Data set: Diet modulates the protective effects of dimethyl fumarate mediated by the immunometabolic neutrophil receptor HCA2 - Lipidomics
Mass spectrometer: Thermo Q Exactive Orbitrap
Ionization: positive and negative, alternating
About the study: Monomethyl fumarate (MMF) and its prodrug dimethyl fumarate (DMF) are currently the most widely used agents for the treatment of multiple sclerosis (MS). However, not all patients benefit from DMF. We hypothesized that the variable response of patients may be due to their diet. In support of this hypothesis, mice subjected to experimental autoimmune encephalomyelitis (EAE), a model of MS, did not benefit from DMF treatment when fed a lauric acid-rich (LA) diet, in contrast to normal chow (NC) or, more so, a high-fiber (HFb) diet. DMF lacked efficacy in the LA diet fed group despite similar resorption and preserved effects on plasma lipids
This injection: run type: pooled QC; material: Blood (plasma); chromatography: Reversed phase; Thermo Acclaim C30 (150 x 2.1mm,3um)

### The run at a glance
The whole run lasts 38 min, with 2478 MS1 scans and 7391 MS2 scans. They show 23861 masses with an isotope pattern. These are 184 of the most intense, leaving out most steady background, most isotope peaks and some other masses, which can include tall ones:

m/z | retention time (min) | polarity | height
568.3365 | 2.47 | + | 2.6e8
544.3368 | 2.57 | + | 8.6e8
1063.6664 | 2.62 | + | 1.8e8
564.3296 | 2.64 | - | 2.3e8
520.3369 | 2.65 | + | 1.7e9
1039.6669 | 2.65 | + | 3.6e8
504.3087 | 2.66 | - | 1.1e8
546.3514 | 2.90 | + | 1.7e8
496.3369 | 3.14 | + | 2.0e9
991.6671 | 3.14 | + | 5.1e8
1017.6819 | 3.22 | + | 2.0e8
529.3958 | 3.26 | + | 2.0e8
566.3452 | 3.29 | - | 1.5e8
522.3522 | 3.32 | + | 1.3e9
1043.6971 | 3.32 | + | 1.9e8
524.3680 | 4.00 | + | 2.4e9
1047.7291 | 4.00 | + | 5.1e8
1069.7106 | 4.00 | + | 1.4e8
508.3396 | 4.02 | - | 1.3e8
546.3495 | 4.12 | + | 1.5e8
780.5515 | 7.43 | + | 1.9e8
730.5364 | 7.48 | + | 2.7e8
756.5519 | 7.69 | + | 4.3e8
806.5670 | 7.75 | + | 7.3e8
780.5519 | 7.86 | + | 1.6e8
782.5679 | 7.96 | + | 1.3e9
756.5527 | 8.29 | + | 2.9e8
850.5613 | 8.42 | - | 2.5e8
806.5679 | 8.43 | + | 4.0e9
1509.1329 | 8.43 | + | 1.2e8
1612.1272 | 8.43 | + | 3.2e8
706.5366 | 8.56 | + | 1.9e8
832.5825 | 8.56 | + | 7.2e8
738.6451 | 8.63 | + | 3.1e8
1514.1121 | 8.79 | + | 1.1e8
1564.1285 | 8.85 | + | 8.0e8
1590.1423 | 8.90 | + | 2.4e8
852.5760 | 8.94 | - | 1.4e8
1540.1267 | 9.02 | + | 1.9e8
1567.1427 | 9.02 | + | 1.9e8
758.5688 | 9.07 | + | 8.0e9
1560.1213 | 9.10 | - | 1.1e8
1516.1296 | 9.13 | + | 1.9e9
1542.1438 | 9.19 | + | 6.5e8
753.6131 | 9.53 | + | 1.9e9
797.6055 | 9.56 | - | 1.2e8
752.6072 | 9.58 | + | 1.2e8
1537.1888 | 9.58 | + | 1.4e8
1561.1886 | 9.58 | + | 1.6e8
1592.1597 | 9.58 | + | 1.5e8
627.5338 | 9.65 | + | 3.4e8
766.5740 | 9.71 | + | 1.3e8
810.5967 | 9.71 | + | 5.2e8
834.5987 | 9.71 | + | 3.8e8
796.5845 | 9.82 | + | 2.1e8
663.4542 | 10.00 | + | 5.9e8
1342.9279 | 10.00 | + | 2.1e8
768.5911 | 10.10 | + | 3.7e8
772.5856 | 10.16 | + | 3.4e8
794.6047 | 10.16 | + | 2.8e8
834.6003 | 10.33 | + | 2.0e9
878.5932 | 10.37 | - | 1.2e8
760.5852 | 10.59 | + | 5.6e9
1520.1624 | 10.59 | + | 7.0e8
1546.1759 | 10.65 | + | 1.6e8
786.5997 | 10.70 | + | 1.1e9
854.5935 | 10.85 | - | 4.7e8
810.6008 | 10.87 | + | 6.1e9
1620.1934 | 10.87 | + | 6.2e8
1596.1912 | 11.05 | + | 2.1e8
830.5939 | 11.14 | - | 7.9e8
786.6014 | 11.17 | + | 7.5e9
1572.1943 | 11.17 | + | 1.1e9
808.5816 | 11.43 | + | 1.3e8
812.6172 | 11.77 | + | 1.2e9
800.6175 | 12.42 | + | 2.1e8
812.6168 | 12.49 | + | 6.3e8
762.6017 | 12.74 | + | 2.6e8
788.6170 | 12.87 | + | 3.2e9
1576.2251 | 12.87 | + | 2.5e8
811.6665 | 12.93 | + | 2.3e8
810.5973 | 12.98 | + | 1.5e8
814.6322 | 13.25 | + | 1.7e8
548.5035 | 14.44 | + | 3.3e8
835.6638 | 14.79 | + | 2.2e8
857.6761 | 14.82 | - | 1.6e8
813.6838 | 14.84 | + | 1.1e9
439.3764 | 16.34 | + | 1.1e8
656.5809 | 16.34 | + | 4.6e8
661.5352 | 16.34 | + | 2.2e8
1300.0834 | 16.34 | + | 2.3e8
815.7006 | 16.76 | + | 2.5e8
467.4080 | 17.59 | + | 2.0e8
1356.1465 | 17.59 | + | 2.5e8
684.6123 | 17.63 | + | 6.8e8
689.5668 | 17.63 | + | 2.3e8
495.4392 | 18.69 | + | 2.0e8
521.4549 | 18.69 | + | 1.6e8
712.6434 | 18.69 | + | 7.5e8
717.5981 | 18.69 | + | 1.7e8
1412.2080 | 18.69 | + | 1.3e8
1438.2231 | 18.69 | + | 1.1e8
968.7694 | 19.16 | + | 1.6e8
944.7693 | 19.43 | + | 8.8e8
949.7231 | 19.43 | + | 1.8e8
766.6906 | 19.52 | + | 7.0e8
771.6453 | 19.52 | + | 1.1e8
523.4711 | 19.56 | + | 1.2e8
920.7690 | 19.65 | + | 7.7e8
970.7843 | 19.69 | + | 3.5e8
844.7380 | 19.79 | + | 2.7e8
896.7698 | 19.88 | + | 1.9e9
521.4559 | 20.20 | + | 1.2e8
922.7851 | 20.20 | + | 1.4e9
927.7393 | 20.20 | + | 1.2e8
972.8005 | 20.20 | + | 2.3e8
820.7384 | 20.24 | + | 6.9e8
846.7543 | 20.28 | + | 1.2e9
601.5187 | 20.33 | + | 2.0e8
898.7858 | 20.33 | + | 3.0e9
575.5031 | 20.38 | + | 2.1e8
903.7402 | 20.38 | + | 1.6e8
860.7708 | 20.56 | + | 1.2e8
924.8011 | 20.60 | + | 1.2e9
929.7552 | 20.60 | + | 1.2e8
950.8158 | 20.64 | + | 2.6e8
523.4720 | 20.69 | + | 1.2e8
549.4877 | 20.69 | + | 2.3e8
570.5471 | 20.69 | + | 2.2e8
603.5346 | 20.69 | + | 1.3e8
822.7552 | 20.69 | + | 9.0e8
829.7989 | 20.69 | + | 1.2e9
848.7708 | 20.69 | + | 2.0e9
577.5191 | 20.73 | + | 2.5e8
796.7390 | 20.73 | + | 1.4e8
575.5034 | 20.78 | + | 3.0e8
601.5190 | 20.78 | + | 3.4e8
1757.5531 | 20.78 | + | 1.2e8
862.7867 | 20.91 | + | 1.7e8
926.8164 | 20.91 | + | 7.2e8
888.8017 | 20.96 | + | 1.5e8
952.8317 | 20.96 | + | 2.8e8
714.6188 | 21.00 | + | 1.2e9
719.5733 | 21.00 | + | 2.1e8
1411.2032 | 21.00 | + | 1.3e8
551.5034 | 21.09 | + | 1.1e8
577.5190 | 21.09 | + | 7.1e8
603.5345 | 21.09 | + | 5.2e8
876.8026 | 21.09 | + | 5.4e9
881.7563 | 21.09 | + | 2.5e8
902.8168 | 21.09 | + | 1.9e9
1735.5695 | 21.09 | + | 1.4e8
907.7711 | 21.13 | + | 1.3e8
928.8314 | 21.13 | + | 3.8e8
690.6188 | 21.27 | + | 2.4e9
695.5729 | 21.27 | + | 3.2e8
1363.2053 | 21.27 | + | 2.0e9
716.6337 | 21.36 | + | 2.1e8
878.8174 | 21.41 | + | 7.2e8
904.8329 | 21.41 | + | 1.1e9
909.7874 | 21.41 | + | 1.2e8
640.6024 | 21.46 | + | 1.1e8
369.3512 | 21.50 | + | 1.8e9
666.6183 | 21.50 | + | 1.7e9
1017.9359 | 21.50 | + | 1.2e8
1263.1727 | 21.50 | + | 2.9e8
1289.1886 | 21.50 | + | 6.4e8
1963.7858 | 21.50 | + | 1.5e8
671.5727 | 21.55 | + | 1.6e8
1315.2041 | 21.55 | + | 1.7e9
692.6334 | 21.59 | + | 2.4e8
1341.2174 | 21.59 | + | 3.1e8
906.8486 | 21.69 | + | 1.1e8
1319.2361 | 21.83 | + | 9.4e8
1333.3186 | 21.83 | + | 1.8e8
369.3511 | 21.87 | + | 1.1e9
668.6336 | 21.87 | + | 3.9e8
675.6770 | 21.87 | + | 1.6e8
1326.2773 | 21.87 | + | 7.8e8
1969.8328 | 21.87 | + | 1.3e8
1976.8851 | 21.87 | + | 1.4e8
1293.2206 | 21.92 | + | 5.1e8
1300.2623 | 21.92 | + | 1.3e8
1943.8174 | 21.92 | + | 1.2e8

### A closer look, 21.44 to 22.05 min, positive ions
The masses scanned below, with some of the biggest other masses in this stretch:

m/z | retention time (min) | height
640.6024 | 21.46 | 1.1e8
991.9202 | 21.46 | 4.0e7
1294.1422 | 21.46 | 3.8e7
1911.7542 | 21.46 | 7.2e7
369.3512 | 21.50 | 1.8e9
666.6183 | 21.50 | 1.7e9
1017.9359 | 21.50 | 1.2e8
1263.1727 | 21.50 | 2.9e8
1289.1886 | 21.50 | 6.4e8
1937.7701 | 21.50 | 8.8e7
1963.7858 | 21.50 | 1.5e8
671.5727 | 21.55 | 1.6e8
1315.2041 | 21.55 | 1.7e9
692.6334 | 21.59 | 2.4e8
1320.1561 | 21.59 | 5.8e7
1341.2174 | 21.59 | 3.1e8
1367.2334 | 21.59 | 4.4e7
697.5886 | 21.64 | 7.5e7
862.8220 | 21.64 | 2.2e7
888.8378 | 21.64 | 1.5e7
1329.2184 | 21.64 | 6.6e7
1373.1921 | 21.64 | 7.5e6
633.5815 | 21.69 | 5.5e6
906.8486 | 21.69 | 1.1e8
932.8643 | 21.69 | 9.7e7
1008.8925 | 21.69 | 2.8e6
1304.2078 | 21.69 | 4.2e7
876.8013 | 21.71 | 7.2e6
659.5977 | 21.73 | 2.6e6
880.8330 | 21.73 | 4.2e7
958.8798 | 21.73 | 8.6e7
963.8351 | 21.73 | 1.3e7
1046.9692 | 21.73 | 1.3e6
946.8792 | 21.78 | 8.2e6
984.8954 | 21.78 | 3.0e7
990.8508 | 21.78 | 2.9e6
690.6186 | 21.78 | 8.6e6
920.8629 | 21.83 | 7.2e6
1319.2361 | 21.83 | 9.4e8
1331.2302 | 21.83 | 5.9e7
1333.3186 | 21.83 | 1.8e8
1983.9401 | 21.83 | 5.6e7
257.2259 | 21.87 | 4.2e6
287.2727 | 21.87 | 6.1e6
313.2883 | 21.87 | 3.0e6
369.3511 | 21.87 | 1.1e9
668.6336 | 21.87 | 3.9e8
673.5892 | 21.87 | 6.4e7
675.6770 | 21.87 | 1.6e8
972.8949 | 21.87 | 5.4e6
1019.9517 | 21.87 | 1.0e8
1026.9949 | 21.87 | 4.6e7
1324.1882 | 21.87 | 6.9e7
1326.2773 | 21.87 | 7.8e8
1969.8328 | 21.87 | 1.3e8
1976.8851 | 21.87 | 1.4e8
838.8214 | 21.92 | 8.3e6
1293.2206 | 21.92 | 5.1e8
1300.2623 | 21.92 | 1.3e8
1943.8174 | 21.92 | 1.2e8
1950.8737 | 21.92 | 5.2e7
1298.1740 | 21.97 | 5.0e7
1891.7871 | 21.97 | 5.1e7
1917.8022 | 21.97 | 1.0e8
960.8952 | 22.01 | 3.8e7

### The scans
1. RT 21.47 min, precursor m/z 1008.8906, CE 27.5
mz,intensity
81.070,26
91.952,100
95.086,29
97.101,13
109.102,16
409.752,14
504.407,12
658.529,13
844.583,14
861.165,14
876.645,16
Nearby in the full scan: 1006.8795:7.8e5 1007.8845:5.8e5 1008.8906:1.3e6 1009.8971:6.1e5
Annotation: Best ion formula, uncertain: C65H118NO6+. This scan alone may not settle the call. Much of the strong signal is not assigned to this ion.

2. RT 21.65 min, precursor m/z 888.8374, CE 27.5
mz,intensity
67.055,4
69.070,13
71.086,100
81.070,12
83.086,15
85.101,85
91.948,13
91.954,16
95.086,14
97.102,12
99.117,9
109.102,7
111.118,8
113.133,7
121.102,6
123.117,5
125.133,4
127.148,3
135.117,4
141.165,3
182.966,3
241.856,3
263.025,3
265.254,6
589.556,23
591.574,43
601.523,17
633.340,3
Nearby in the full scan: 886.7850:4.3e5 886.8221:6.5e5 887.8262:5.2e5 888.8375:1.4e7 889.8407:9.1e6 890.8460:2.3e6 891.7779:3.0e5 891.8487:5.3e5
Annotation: Best ion formula, uncertain: C57H110NO5+.
Annotated peaks:
  m/z 67.055 C5H7+
  m/z 69.070 C5H9+
  m/z 71.086 C5H11+
  m/z 81.070 C6H9+
  m/z 83.086 C6H11+
  m/z 85.101 C6H13+
  m/z 95.086 C7H11+
  m/z 97.102 C7H13+
  m/z 99.117 C7H15+
  m/z 109.102 C8H13+
  m/z 111.118 C8H15+
  m/z 113.133 C8H17+
  m/z 121.102 C9H13+
  m/z 123.117 C9H15+
  m/z 125.133 C9H17+
  m/z 265.254 C18H33O+
  m/z 589.556 C39H73O3+
  m/z 591.574 C39H75O3+

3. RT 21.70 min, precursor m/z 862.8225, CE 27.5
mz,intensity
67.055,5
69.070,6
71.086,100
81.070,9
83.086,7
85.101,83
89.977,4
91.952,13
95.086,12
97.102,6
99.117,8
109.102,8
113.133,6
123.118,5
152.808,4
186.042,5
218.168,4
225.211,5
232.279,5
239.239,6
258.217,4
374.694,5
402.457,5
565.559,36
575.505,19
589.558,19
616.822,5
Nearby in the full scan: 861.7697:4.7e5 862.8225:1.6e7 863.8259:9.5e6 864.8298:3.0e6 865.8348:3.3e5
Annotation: Best ion formula, uncertain: C55H108NO5+.
Annotated peaks:
  m/z 67.055 C5H7+
  m/z 69.070 C5H9+
  m/z 71.086 C5H11+
  m/z 81.070 C6H9+
  m/z 83.086 C6H11+
  m/z 85.101 C6H13+
  m/z 95.086 C7H11+
  m/z 97.102 C7H13+
  m/z 99.117 C7H15+
  m/z 109.102 C8H13+
  m/z 113.133 C8H17+
  m/z 123.118 C9H15+
  m/z 239.239 C16H31O+
  m/z 565.559 C37H73O3+
  m/z 589.558 C39H73O3+

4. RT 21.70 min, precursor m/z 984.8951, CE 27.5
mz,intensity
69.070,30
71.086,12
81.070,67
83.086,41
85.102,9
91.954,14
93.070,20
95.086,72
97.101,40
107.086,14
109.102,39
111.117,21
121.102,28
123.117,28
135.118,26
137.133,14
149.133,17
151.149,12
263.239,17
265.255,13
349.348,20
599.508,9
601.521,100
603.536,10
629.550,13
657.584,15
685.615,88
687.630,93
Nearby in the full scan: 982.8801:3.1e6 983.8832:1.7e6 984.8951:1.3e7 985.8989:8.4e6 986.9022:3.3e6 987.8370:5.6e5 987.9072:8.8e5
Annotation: [M+NH4]+ of TG 60:4, C63H114O6 (rule-based lipid annotation).
Annotated peaks:
  m/z 69.070 C5H9+
  m/z 71.086 C5H11+
  m/z 81.070 C6H9+
  m/z 83.086 C6H11+
  m/z 85.102 C6H13+
  m/z 93.070 C7H9+
  m/z 95.086 C7H11+
  m/z 97.101 C7H13+
  m/z 107.086 C8H11+
  m/z 109.102 C8H13+
  m/z 111.117 C8H15+
  m/z 121.102 C9H13+
  m/z 123.117 C9H15+
  m/z 135.118 C10H15+
  m/z 137.133 C10H17+
  m/z 149.133 C11H17+
  m/z 151.149 C11H19+
  m/z 263.239 C18H31O+
  m/z 265.255 C18H33O+
  m/z 349.348 C24H45O+
  m/z 599.508 C39H67O4+
  m/z 601.521 C39H69O4+
  m/z 603.536 C39H71O4+
  m/z 629.550 C41H73O4+
  m/z 657.584 C43H77O4+
  m/z 685.615 C45H81O4+
  m/z 687.630 C45H83O4+

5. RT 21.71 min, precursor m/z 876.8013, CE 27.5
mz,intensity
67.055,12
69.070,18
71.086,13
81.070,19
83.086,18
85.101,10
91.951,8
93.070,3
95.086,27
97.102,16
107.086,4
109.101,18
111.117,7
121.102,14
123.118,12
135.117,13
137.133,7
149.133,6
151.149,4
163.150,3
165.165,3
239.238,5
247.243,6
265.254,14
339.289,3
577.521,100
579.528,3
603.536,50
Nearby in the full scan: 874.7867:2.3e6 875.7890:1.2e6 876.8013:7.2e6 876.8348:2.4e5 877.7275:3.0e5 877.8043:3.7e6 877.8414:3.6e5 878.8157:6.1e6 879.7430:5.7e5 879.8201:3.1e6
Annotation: [M+NH4]+ of TG 52:2, C55H102O6 (rule-based lipid annotation).
Annotated peaks:
  m/z 67.055 C5H7+
  m/z 69.070 C5H9+
  m/z 71.086 C5H11+
  m/z 81.070 C6H9+
  m/z 83.086 C6H11+
  m/z 85.101 C6H13+
  m/z 95.086 C7H11+
  m/z 97.102 C7H13+
  m/z 109.101 C8H13+
  m/z 111.117 C8H15+
  m/z 121.102 C9H13+
  m/z 123.118 C9H15+
  m/z 135.117 C10H15+
  m/z 137.133 C10H17+
  m/z 149.133 C11H17+
  m/z 151.149 C11H19+
  m/z 239.238 C16H31O+
  m/z 247.243 C18H31+
  m/z 265.254 C18H33O+
  m/z 577.521 C37H69O4+
  m/z 603.536 C39H71O4+

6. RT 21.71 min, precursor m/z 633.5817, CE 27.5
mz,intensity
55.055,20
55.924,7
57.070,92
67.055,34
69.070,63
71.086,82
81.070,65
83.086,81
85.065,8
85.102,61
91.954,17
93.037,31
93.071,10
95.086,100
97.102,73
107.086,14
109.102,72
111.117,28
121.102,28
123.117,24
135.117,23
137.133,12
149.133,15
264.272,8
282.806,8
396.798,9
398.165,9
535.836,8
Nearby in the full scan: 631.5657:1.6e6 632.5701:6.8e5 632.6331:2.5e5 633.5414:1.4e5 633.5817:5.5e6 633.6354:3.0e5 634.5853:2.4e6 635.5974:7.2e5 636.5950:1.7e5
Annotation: Ion formula C41H77O4+; adduct and structure open. Estimated probability 0.93. Class: Glycerolipids.
Annotated peaks:
  m/z 55.055 C4H7+
  m/z 57.070 C4H9+
  m/z 67.055 C5H7+
  m/z 69.070 C5H9+
  m/z 71.086 C5H11+
  m/z 81.070 C6H9+
  m/z 83.086 C6H11+
  m/z 85.065 C5H9O+
  m/z 85.102 C6H13+
  m/z 93.071 C7H9+
  m/z 95.086 C7H11+
  m/z 97.102 C7H13+
  m/z 107.086 C8H11+
  m/z 109.102 C8H13+
  m/z 111.117 C8H15+
  m/z 121.102 C9H13+
  m/z 123.117 C9H15+
  m/z 135.117 C10H15+
  m/z 137.133 C10H17+
  m/z 149.133 C11H17+

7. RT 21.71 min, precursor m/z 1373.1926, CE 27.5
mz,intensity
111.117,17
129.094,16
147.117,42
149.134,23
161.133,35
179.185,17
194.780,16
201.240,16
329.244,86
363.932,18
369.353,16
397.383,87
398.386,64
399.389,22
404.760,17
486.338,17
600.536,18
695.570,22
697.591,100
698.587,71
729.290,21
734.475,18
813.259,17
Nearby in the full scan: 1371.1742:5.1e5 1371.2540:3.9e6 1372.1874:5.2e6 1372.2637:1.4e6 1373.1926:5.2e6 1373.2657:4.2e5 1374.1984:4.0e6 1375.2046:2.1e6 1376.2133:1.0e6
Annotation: Small ions: 161.133 C12H17+, 149.134 C11H17+, 147.117 C11H15+, 111.117 C8H15+. No confident formula. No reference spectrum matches.

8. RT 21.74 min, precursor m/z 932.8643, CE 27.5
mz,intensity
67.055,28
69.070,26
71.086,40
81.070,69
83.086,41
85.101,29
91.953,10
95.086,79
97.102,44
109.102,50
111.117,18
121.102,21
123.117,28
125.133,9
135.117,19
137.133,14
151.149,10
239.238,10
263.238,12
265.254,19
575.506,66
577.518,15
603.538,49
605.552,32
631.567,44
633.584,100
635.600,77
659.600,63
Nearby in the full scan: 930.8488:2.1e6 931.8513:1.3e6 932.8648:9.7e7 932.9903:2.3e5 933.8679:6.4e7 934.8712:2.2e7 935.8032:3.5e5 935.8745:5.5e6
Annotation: Level 3: TG 56:2 | C59H110O6 | [M+NH4]+.
Annotated peaks:
  m/z 67.055 C5H7+
  m/z 69.070 C5H9+
  m/z 71.086 C5H11+
  m/z 81.070 C6H9+
  m/z 83.086 C6H11+
  m/z 85.101 C6H13+
  m/z 95.086 C7H11+
  m/z 97.102 C7H13+
  m/z 109.102 C8H13+
  m/z 111.117 C8H15+
  m/z 121.102 C9H13+
  m/z 123.117 C9H15+
  m/z 125.133 C9H17+
  m/z 135.117 C10H15+
  m/z 137.133 C10H17+
  m/z 151.149 C11H19+
  m/z 239.238 C16H31O+
  m/z 263.238 C18H31O+
  m/z 265.254 C18H33O+
  m/z 575.506 C37H67O4+
  m/z 577.518 C37H69O4+
  m/z 603.538 C39H71O4+
  m/z 605.552 C39H73O4+
  m/z 631.567 C41H75O4+
  m/z 633.584 C41H77O4+
  m/z 635.600 C41H79O4+
  m/z 659.600 C43H79O4+

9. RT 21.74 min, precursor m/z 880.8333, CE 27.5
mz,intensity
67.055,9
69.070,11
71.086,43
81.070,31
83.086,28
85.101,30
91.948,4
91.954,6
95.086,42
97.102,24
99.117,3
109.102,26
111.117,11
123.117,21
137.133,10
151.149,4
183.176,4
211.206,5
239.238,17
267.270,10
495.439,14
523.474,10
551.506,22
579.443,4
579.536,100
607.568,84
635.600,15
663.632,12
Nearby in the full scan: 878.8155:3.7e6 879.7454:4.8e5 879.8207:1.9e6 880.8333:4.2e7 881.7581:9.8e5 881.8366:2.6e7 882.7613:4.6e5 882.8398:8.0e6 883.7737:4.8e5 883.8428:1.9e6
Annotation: [M+NH4]+ of TG 52:0, C55H106O6 (rule-based lipid annotation).
Annotated peaks:
  m/z 67.055 C5H7+
  m/z 69.070 C5H9+
  m/z 71.086 C5H11+
  m/z 81.070 C6H9+
  m/z 83.086 C6H11+
  m/z 85.101 C6H13+
  m/z 95.086 C7H11+
  m/z 97.102 C7H13+
  m/z 109.102 C8H13+
  m/z 111.117 C8H15+
  m/z 123.117 C9H15+
  m/z 137.133 C10H17+
  m/z 183.176 C12H23O+
  m/z 211.206 C14H27O+
  m/z 239.238 C16H31O+
  m/z 267.270 C18H35O+
  m/z 495.439 C31H59O4+
  m/z 523.474 C33H63O4+
  m/z 551.506 C35H67O4+
  m/z 579.536 C37H71O4+
  m/z 607.568 C39H75O4+
  m/z 635.600 C41H79O4+
  m/z 663.632 C43H83O4+

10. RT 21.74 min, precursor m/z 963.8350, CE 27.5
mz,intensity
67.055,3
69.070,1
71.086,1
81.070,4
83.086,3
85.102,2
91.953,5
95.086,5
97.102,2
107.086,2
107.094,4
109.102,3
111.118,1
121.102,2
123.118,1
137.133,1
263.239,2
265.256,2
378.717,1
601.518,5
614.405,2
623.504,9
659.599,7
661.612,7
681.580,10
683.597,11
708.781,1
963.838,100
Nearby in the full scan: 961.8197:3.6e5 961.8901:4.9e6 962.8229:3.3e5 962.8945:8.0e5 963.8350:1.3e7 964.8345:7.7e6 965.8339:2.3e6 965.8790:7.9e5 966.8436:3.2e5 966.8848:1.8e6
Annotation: Ion C61H112NaO6+, likely [M+Na]+ of C61H112O6; structure open. Estimated probability 0.92. Class: Glycerolipids.
Annotated peaks:
  m/z 67.055 C5H7+
  m/z 69.070 C5H9+
  m/z 71.086 C5H11+
  m/z 81.070 C6H9+
  m/z 83.086 C6H11+
  m/z 85.102 C6H13+
  m/z 95.086 C7H11+
  m/z 97.102 C7H13+
  m/z 107.086 C8H11+
  m/z 109.102 C8H13+
  m/z 111.118 C8H15+
  m/z 121.102 C9H13+
  m/z 123.118 C9H15+
  m/z 137.133 C10H17+
  m/z 263.239 C18H31O+
  m/z 623.504 C39H68NaO4+
  m/z 963.838 C61H112NaO6+ (precursor)

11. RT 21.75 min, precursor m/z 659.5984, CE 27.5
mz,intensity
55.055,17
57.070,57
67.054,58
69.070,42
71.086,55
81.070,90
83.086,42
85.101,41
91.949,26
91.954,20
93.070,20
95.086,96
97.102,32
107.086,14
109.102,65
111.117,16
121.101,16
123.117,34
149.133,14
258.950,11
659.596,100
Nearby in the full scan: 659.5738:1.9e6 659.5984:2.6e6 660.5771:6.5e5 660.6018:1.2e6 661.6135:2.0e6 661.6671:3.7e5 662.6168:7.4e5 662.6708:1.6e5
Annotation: Comes out with scan 8, which has this ion among its fragments, so it may be a piece formed before the scan. Without that clue: Ion C43H79O4+, likely [M+H-H2O]+ of C43H80O5; structure open. Estimated probability 0.93. Class: Glycerolipids.
Annotated peaks:
  m/z 55.055 C4H7+
  m/z 57.070 C4H9+
  m/z 67.054 C5H7+
  m/z 69.070 C5H9+
  m/z 71.086 C5H11+
  m/z 81.070 C6H9+
  m/z 83.086 C6H11+
  m/z 85.101 C6H13+
  m/z 93.070 C7H9+
  m/z 95.086 C7H11+
  m/z 97.102 C7H13+
  m/z 107.086 C8H11+
  m/z 109.102 C8H13+
  m/z 111.117 C8H15+
  m/z 121.101 C9H13+
  m/z 123.117 C9H15+
  m/z 149.133 C11H17+
  m/z 659.596 C43H79O4+ (precursor)

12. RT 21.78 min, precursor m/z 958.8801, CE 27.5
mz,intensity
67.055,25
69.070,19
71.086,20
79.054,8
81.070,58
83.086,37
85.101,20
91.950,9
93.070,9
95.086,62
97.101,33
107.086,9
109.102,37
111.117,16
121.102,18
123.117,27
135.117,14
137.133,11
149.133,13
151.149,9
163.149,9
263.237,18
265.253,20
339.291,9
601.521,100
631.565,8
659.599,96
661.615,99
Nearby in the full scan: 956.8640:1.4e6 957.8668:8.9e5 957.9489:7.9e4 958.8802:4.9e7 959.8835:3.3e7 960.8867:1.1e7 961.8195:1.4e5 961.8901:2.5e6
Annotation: Appears at about the same time as scan 10, and together they fit one molecule, C61H112O6, as [M+Na]+ there and [M+NH4]+ here. Lipid: TG 58:3 (C61H112O6, [M+NH4]+).
Annotated peaks:
  m/z 67.055 C5H7+
  m/z 69.070 C5H9+
  m/z 71.086 C5H11+
  m/z 79.054 C6H7+
  m/z 81.070 C6H9+
  m/z 83.086 C6H11+
  m/z 85.101 C6H13+
  m/z 93.070 C7H9+
  m/z 95.086 C7H11+
  m/z 97.101 C7H13+
  m/z 107.086 C8H11+
  m/z 109.102 C8H13+
  m/z 111.117 C8H15+
  m/z 121.102 C9H13+
  m/z 123.117 C9H15+
  m/z 135.117 C10H15+
  m/z 137.133 C10H17+
  m/z 149.133 C11H17+
  m/z 151.149 C11H19+
  m/z 163.149 C12H19+
  m/z 263.237 C18H31O+
  m/z 265.253 C18H33O+
  m/z 339.291 C21H39O3+
  m/z 601.521 C39H69O4+
  m/z 631.565 C41H75O4+
  m/z 659.599 C43H79O4+
  m/z 661.615 C43H81O4+

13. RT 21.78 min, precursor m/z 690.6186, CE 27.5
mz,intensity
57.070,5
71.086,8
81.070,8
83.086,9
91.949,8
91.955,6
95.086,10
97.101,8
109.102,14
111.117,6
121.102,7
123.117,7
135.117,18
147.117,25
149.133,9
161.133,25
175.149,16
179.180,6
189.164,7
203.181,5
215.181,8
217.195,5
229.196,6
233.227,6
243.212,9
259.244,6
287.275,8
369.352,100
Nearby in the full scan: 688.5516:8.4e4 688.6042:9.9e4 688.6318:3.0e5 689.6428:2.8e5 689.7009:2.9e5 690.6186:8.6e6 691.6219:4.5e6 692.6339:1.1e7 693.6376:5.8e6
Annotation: [M+NH4]+ of CE 20:4, C47H76O2. Estimated probability 0.90.
Annotated peaks:
  m/z 57.070 C4H9+
  m/z 71.086 C5H11+
  m/z 81.070 C6H9+
  m/z 83.086 C6H11+
  m/z 95.086 C7H11+
  m/z 97.101 C7H13+
  m/z 109.102 C8H13+
  m/z 111.117 C8H15+
  m/z 121.102 C9H13+
  m/z 123.117 C9H15+
  m/z 135.117 C10H15+
  m/z 147.117 C11H15+
  m/z 149.133 C11H17+
  m/z 161.133 C12H17+
  m/z 175.149 C13H19+
  m/z 179.180 C13H23+
  m/z 189.164 C14H21+
  m/z 203.181 C15H23+
  m/z 215.181 C16H23+
  m/z 217.195 C16H25+
  m/z 229.196 C17H25+
  m/z 233.227 C17H29+
  m/z 243.212 C18H27+
  m/z 259.244 C19H31+
  m/z 287.275 C21H35+
  m/z 369.352 C27H45+

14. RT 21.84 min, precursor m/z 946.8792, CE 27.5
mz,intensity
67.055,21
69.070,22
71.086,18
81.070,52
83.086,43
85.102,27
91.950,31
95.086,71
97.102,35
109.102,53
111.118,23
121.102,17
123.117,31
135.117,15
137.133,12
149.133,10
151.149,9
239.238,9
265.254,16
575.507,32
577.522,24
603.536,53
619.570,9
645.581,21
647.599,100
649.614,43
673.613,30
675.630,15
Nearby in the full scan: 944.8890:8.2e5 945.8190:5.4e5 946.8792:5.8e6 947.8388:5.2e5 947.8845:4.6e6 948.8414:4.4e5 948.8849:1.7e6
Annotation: triacylglycerol; TG 57:2; C60H112O6; [M+NH4]+.
Annotated peaks:
  m/z 67.055 C5H7+
  m/z 69.070 C5H9+
  m/z 71.086 C5H11+
  m/z 81.070 C6H9+
  m/z 83.086 C6H11+
  m/z 85.102 C6H13+
  m/z 95.086 C7H11+
  m/z 97.102 C7H13+
  m/z 109.102 C8H13+
  m/z 111.118 C8H15+
  m/z 121.102 C9H13+
  m/z 123.117 C9H15+
  m/z 135.117 C10H15+
  m/z 137.133 C10H17+
  m/z 149.133 C11H17+
  m/z 151.149 C11H19+
  m/z 239.238 C16H31O+
  m/z 265.254 C18H33O+
  m/z 575.507 C37H67O4+
  m/z 577.522 C37H69O4+
  m/z 603.536 C39H71O4+
  m/z 619.570 C40H75O4+
  m/z 645.581 C42H77O4+
  m/z 647.599 C42H79O4+
  m/z 649.614 C42H81O4+
  m/z 673.613 C44H81O4+
  m/z 675.630 C44H83O4+

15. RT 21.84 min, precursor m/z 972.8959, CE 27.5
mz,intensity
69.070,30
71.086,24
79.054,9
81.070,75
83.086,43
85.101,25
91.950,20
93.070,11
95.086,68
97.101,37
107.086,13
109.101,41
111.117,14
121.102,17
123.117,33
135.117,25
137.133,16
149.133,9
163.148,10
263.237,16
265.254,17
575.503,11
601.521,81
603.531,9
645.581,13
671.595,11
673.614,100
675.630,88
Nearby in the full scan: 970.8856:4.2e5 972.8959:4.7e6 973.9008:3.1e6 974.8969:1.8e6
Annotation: [M+NH4]+ of TG 59:3, C62H114O6 (rule-based lipid annotation).
Annotated peaks:
  m/z 69.070 C5H9+
  m/z 71.086 C5H11+
  m/z 79.054 C6H7+
  m/z 81.070 C6H9+
  m/z 83.086 C6H11+
  m/z 85.101 C6H13+
  m/z 93.070 C7H9+
  m/z 95.086 C7H11+
  m/z 97.101 C7H13+
  m/z 107.086 C8H11+
  m/z 109.101 C8H13+
  m/z 111.117 C8H15+
  m/z 121.102 C9H13+
  m/z 123.117 C9H15+
  m/z 135.117 C10H15+
  m/z 137.133 C10H17+
  m/z 149.133 C11H17+
  m/z 163.148 C12H19+
  m/z 263.237 C18H31O+
  m/z 265.254 C18H33O+
  m/z 575.503 C37H67O4+
  m/z 601.521 C39H69O4+
  m/z 645.581 C42H77O4+
  m/z 671.595 C44H79O4+
  m/z 673.614 C44H81O4+
  m/z 675.630 C44H83O4+

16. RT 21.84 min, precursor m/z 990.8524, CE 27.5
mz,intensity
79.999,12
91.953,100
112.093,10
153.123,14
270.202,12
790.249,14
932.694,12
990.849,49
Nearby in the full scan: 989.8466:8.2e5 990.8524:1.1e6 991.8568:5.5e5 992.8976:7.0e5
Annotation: Ion formula C63H114NaO6+; adduct and structure open. The selected precursor is its M+1 isotope peak.

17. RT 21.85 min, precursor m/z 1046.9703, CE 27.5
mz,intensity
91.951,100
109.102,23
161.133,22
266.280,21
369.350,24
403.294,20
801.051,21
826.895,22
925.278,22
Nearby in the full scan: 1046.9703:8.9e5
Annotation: Small ions: 161.133 C12H17+, 109.102 C8H13+. No confident formula. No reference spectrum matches.

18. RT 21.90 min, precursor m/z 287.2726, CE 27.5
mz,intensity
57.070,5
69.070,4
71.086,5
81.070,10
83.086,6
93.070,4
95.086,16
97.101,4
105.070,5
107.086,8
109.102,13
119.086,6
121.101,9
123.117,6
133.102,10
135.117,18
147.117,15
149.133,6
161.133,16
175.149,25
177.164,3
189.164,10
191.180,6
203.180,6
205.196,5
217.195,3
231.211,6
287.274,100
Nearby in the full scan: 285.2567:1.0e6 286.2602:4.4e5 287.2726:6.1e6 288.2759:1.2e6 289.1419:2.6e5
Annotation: Ion formula C21H35+; adduct and structure open. Estimated probability 0.99.
Annotated peaks:
  m/z 57.070 C4H9+
  m/z 69.070 C5H9+
  m/z 71.086 C5H11+
  m/z 81.070 C6H9+
  m/z 83.086 C6H11+
  m/z 93.070 C7H9+
  m/z 95.086 C7H11+
  m/z 97.101 C7H13+
  m/z 105.070 C8H9+
  m/z 107.086 C8H11+
  m/z 109.102 C8H13+
  m/z 119.086 C9H11+
  m/z 121.101 C9H13+
  m/z 123.117 C9H15+
  m/z 133.102 C10H13+
  m/z 135.117 C10H15+
  m/z 147.117 C11H15+
  m/z 149.133 C11H17+
  m/z 161.133 C12H17+
  m/z 175.149 C13H19+
  m/z 177.164 C13H21+
  m/z 189.164 C14H21+ (C7H14 lost)
  m/z 191.180 C14H23+ (C7H12 lost)
  m/z 203.180 C15H23+ (C6H12 lost)
  m/z 205.196 C15H25+ (C6H10 lost)
  m/z 217.195 C16H25+ (C5H10 lost)
  m/z 231.211 C17H27+ (C4H8 lost)
  m/z 287.274 C21H35+ (precursor)

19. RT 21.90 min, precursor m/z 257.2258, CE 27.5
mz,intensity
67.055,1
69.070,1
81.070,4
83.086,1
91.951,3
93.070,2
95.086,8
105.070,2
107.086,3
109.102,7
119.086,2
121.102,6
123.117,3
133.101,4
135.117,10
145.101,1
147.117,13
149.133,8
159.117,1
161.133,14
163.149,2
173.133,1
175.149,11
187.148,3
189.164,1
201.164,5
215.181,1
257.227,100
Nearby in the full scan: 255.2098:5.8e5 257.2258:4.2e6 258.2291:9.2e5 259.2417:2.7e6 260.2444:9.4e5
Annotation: Ion formula C19H29+; adduct and structure open. Estimated probability 1.00. Class: Steroids and steroid derivatives.
Annotated peaks:
  m/z 67.055 C5H7+
  m/z 69.070 C5H9+
  m/z 81.070 C6H9+
  m/z 83.086 C6H11+
  m/z 93.070 C7H9+
  m/z 95.086 C7H11+
  m/z 105.070 C8H9+
  m/z 107.086 C8H11+
  m/z 109.102 C8H13+
  m/z 119.086 C9H11+
  m/z 121.102 C9H13+
  m/z 123.117 C9H15+
  m/z 133.101 C10H13+
  m/z 135.117 C10H15+
  m/z 145.101 C11H13+
  m/z 147.117 C11H15+
  m/z 149.133 C11H17+
  m/z 159.117 C12H15+ (C7H14 lost)
  m/z 161.133 C12H17+ (C7H12 lost)
  m/z 163.149 C12H19+ (C7H10 lost)
  m/z 173.133 C13H17+ (C6H12 lost)
  m/z 175.149 C13H19+ (C6H10 lost)
  m/z 187.148 C14H19+ (C5H10 lost)
  m/z 189.164 C14H21+ (C5H8 lost)
  m/z 201.164 C15H21+ (C4H8 lost)
  m/z 215.181 C16H23+ (C3H6 lost)
  m/z 257.227 C19H29+ (precursor)
Chance of each structure:
  Androstane-3,17-diol, CC12CCC3C(CCC4CC(O)CCC43C)C1CCC2O as [M+H-2H2O]+ 0.17
  CC12CCCC1C1CC=C3CC(O)CCC3(C)C1CC2 as [M+H-H2O]+ 0.09
  CC12CCCC=C1CCC1C2CCC2(C)C(O)CCC12 as [M+H-H2O]+ 0.09
  something else 0.65

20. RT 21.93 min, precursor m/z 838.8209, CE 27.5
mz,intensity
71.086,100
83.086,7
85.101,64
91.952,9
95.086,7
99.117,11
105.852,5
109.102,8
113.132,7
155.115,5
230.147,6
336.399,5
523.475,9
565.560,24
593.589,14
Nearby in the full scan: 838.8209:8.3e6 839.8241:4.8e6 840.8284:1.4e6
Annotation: Best ion formula, uncertain: C53H108NO5+.
Annotated peaks:
  m/z 71.086 C5H11+
  m/z 83.086 C6H11+
  m/z 85.101 C6H13+
  m/z 95.086 C7H11+
  m/z 99.117 C7H15+
  m/z 109.102 C8H13+
  m/z 113.132 C8H17+
  m/z 565.560 C37H73O3+
  m/z 593.589 C39H77O3+

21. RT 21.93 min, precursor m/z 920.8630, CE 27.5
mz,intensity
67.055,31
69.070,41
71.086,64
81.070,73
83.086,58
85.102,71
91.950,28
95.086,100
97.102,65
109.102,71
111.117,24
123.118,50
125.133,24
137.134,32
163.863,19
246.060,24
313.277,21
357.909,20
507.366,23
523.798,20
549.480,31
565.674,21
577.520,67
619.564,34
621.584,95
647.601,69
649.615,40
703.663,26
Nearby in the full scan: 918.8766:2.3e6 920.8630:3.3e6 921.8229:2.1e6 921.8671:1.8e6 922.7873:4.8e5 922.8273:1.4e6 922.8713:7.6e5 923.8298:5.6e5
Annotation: Ion formula C58H114NO6+; adduct and structure open. Estimated probability 0.99. Class: Glycerolipids.
Annotated peaks:
  m/z 67.055 C5H7+
  m/z 69.070 C5H9+
  m/z 71.086 C5H11+
  m/z 81.070 C6H9+
  m/z 83.086 C6H11+
  m/z 85.102 C6H13+
  m/z 95.086 C7H11+
  m/z 97.102 C7H13+
  m/z 109.102 C8H13+
  m/z 111.117 C8H15+
  m/z 123.118 C9H15+
  m/z 125.133 C9H17+
  m/z 137.134 C10H17+
  m/z 577.520 C37H69O4+
  m/z 619.564 C40H75O4+
  m/z 621.584 C40H77O4+
  m/z 647.601 C42H79O4+
  m/z 649.615 C42H81O4+
  m/z 703.663 C46H87O4+

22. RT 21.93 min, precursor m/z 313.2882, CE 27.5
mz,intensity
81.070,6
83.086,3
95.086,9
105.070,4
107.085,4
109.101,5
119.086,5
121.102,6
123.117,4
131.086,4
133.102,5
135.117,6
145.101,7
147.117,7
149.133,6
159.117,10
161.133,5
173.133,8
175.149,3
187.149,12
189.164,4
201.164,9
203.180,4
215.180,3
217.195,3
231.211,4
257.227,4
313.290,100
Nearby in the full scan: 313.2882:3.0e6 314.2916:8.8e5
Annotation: Ion formula C23H37+; adduct and structure open. Estimated probability 0.90.
Annotated peaks:
  m/z 81.070 C6H9+
  m/z 83.086 C6H11+
  m/z 95.086 C7H11+
  m/z 105.070 C8H9+
  m/z 107.085 C8H11+
  m/z 109.101 C8H13+
  m/z 119.086 C9H11+
  m/z 121.102 C9H13+
  m/z 123.117 C9H15+
  m/z 131.086 C10H11+
  m/z 133.102 C10H13+
  m/z 135.117 C10H15+
  m/z 145.101 C11H13+
  m/z 147.117 C11H15+
  m/z 149.133 C11H17+
  m/z 159.117 C12H15+
  m/z 161.133 C12H17+
  m/z 173.133 C13H17+
  m/z 175.149 C13H19+
  m/z 187.149 C14H19+
  m/z 189.164 C14H21+
  m/z 201.164 C15H21+
  m/z 203.180 C15H23+
  m/z 215.180 C16H23+ (C7H14 lost)
  m/z 217.195 C16H25+ (C7H12 lost)
  m/z 231.211 C17H27+ (C6H10 lost)
  m/z 257.227 C19H29+ (C4H8 lost)
  m/z 313.290 C23H37+ (precursor)

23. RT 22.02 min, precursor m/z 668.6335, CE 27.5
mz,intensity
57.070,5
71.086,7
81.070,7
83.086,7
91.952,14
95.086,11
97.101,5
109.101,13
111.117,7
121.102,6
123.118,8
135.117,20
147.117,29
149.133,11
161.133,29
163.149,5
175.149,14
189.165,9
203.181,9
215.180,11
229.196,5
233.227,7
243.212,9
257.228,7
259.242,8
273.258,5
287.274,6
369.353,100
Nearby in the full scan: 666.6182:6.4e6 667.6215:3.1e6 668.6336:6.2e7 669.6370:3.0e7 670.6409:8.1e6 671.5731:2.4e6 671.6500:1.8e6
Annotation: CE 18:1, C45H78O2, [M+NH4]+; cholesteryl ester by its class-specific fragments.
Annotated peaks:
  m/z 57.070 C4H9+
  m/z 71.086 C5H11+
  m/z 81.070 C6H9+
  m/z 83.086 C6H11+
  m/z 95.086 C7H11+
  m/z 97.101 C7H13+
  m/z 109.101 C8H13+
  m/z 111.117 C8H15+
  m/z 121.102 C9H13+
  m/z 123.118 C9H15+
  m/z 135.117 C10H15+
  m/z 147.117 C11H15+
  m/z 149.133 C11H17+
  m/z 161.133 C12H17+
  m/z 163.149 C12H19+
  m/z 175.149 C13H19+
  m/z 189.165 C14H21+
  m/z 203.181 C15H23+
  m/z 215.180 C16H23+
  m/z 229.196 C17H25+
  m/z 233.227 C17H29+
  m/z 243.212 C18H27+
  m/z 257.228 C19H29+
  m/z 259.242 C19H31+
  m/z 273.258 C20H33+
  m/z 287.274 C21H35+
  m/z 369.353 C27H45+

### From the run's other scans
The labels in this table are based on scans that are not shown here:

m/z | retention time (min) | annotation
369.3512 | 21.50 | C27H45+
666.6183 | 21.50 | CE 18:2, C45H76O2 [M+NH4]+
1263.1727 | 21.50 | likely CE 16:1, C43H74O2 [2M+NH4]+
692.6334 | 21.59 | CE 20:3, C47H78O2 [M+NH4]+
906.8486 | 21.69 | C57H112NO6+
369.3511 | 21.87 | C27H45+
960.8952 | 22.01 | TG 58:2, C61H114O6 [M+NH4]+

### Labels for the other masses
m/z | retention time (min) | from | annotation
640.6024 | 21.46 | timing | probably [M+NH4]+ of the molecule that gives 1263.1727 (likely CE 16:1)
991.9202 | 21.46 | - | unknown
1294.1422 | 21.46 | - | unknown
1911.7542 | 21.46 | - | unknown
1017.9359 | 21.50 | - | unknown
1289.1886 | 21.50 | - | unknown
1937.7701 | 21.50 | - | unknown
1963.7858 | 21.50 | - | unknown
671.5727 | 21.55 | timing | probably [M+Na]+ of the molecule that gives 666.6183 (CE 18:2)
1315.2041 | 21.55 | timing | probably [2M+NH4]+ of the molecule that gives 666.6183 (CE 18:2)
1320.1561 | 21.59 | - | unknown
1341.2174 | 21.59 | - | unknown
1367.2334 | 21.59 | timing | probably [2M+NH4]+ of the molecule that gives 692.6334 (CE 20:3)
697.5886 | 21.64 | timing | probably [M+Na]+ of the molecule that gives 692.6334 (CE 20:3)
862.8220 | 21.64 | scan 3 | tentatively C55H108NO5+
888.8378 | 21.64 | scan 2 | tentatively C57H110NO5+
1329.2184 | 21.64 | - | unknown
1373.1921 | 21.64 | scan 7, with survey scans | probably an isotope peak of 1372.1881
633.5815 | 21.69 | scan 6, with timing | C41H77O4+, probably an in-source fragment of the molecule that gives 932.8643 (TG 56:2)
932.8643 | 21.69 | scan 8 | TG 56:2, C59H110O6 [M+NH4]+
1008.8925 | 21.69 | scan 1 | tentatively C65H118NO6+ (the spectrum may be mixed)
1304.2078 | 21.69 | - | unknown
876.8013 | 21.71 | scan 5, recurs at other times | TG 52:2, C55H102O6 [M+NH4]+ (perhaps background, or a peak's tail)
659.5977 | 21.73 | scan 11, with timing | C43H79O4+, probably an in-source fragment of the molecule that gives 932.8643 (TG 56:2)
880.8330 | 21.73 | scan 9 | TG 52:0, C55H106O6 [M+NH4]+
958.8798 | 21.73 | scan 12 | TG 58:3, C61H112O6 [M+NH4]+
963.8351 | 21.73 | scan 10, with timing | probably [M+Na]+ of the molecule that gives 958.8798 (TG 58:3)
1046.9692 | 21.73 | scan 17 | unknown
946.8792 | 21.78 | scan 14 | TG 57:2, C60H112O6 [M+NH4]+
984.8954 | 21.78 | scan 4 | TG 60:4, C63H114O6 [M+NH4]+
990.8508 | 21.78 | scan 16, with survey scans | probably an isotope peak of 989.8500
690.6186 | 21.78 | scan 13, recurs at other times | CE 20:4, C47H76O2 [M+NH4]+ (perhaps background, or a peak's tail)
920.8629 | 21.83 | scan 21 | C58H114NO6+
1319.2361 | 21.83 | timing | probably [2M+NH4]+ of the molecule that gives 668.6336 (CE 18:1)
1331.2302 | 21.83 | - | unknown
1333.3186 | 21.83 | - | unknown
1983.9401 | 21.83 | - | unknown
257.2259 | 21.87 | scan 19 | C19H29+
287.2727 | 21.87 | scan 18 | C21H35+
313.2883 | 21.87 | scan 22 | C23H37+
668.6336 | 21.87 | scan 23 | CE 18:1, C45H78O2 [M+NH4]+
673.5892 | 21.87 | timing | probably [M+Na]+ of the molecule that gives 668.6336 (CE 18:1)
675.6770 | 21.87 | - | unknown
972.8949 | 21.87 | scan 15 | TG 59:3, C62H114O6 [M+NH4]+
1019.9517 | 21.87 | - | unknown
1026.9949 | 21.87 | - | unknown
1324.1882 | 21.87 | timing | probably [2M+Na]+ of the molecule that gives 668.6336 (CE 18:1)
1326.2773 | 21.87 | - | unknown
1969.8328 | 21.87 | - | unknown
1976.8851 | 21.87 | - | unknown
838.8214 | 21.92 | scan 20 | tentatively C53H108NO5+
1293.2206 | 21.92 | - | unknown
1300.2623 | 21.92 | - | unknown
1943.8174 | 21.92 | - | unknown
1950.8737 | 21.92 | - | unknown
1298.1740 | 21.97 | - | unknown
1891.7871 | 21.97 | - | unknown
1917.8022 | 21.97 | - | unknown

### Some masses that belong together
- At 21.50 min, 3 masses probably come from one molecule, CE 18:2 (C45H76O2): 666.6183 [M+NH4]+, 671.5727 [M+Na]+ and 1315.2041 [2M+NH4]+.
- At 21.50 min, 2 masses probably come from one molecule, likely CE 16:1 (C43H74O2): 1263.1727 [2M+NH4]+ and 640.6024 [M+NH4]+.
- At 21.59 min, 3 masses probably come from one molecule, CE 20:3 (C47H78O2): 692.6334 [M+NH4]+, 697.5886 [M+Na]+ and 1367.2334 [2M+NH4]+.
- At 21.69 min, 3 masses probably come from one molecule, TG 56:2 (C59H110O6): 932.8643 [M+NH4]+, 633.5815 fragment and 659.5977 fragment.
- At 21.73 min, 2 masses probably come from one molecule, TG 58:3 (C61H112O6): 958.8798 [M+NH4]+ and 963.8351 [M+Na]+.
- At 21.87 min, 4 masses probably come from one molecule, CE 18:1 (C45H78O2): 668.6336 [M+NH4]+, 673.5892 [M+Na]+, 1324.1882 [2M+Na]+ and 1319.2361 [2M+NH4]+.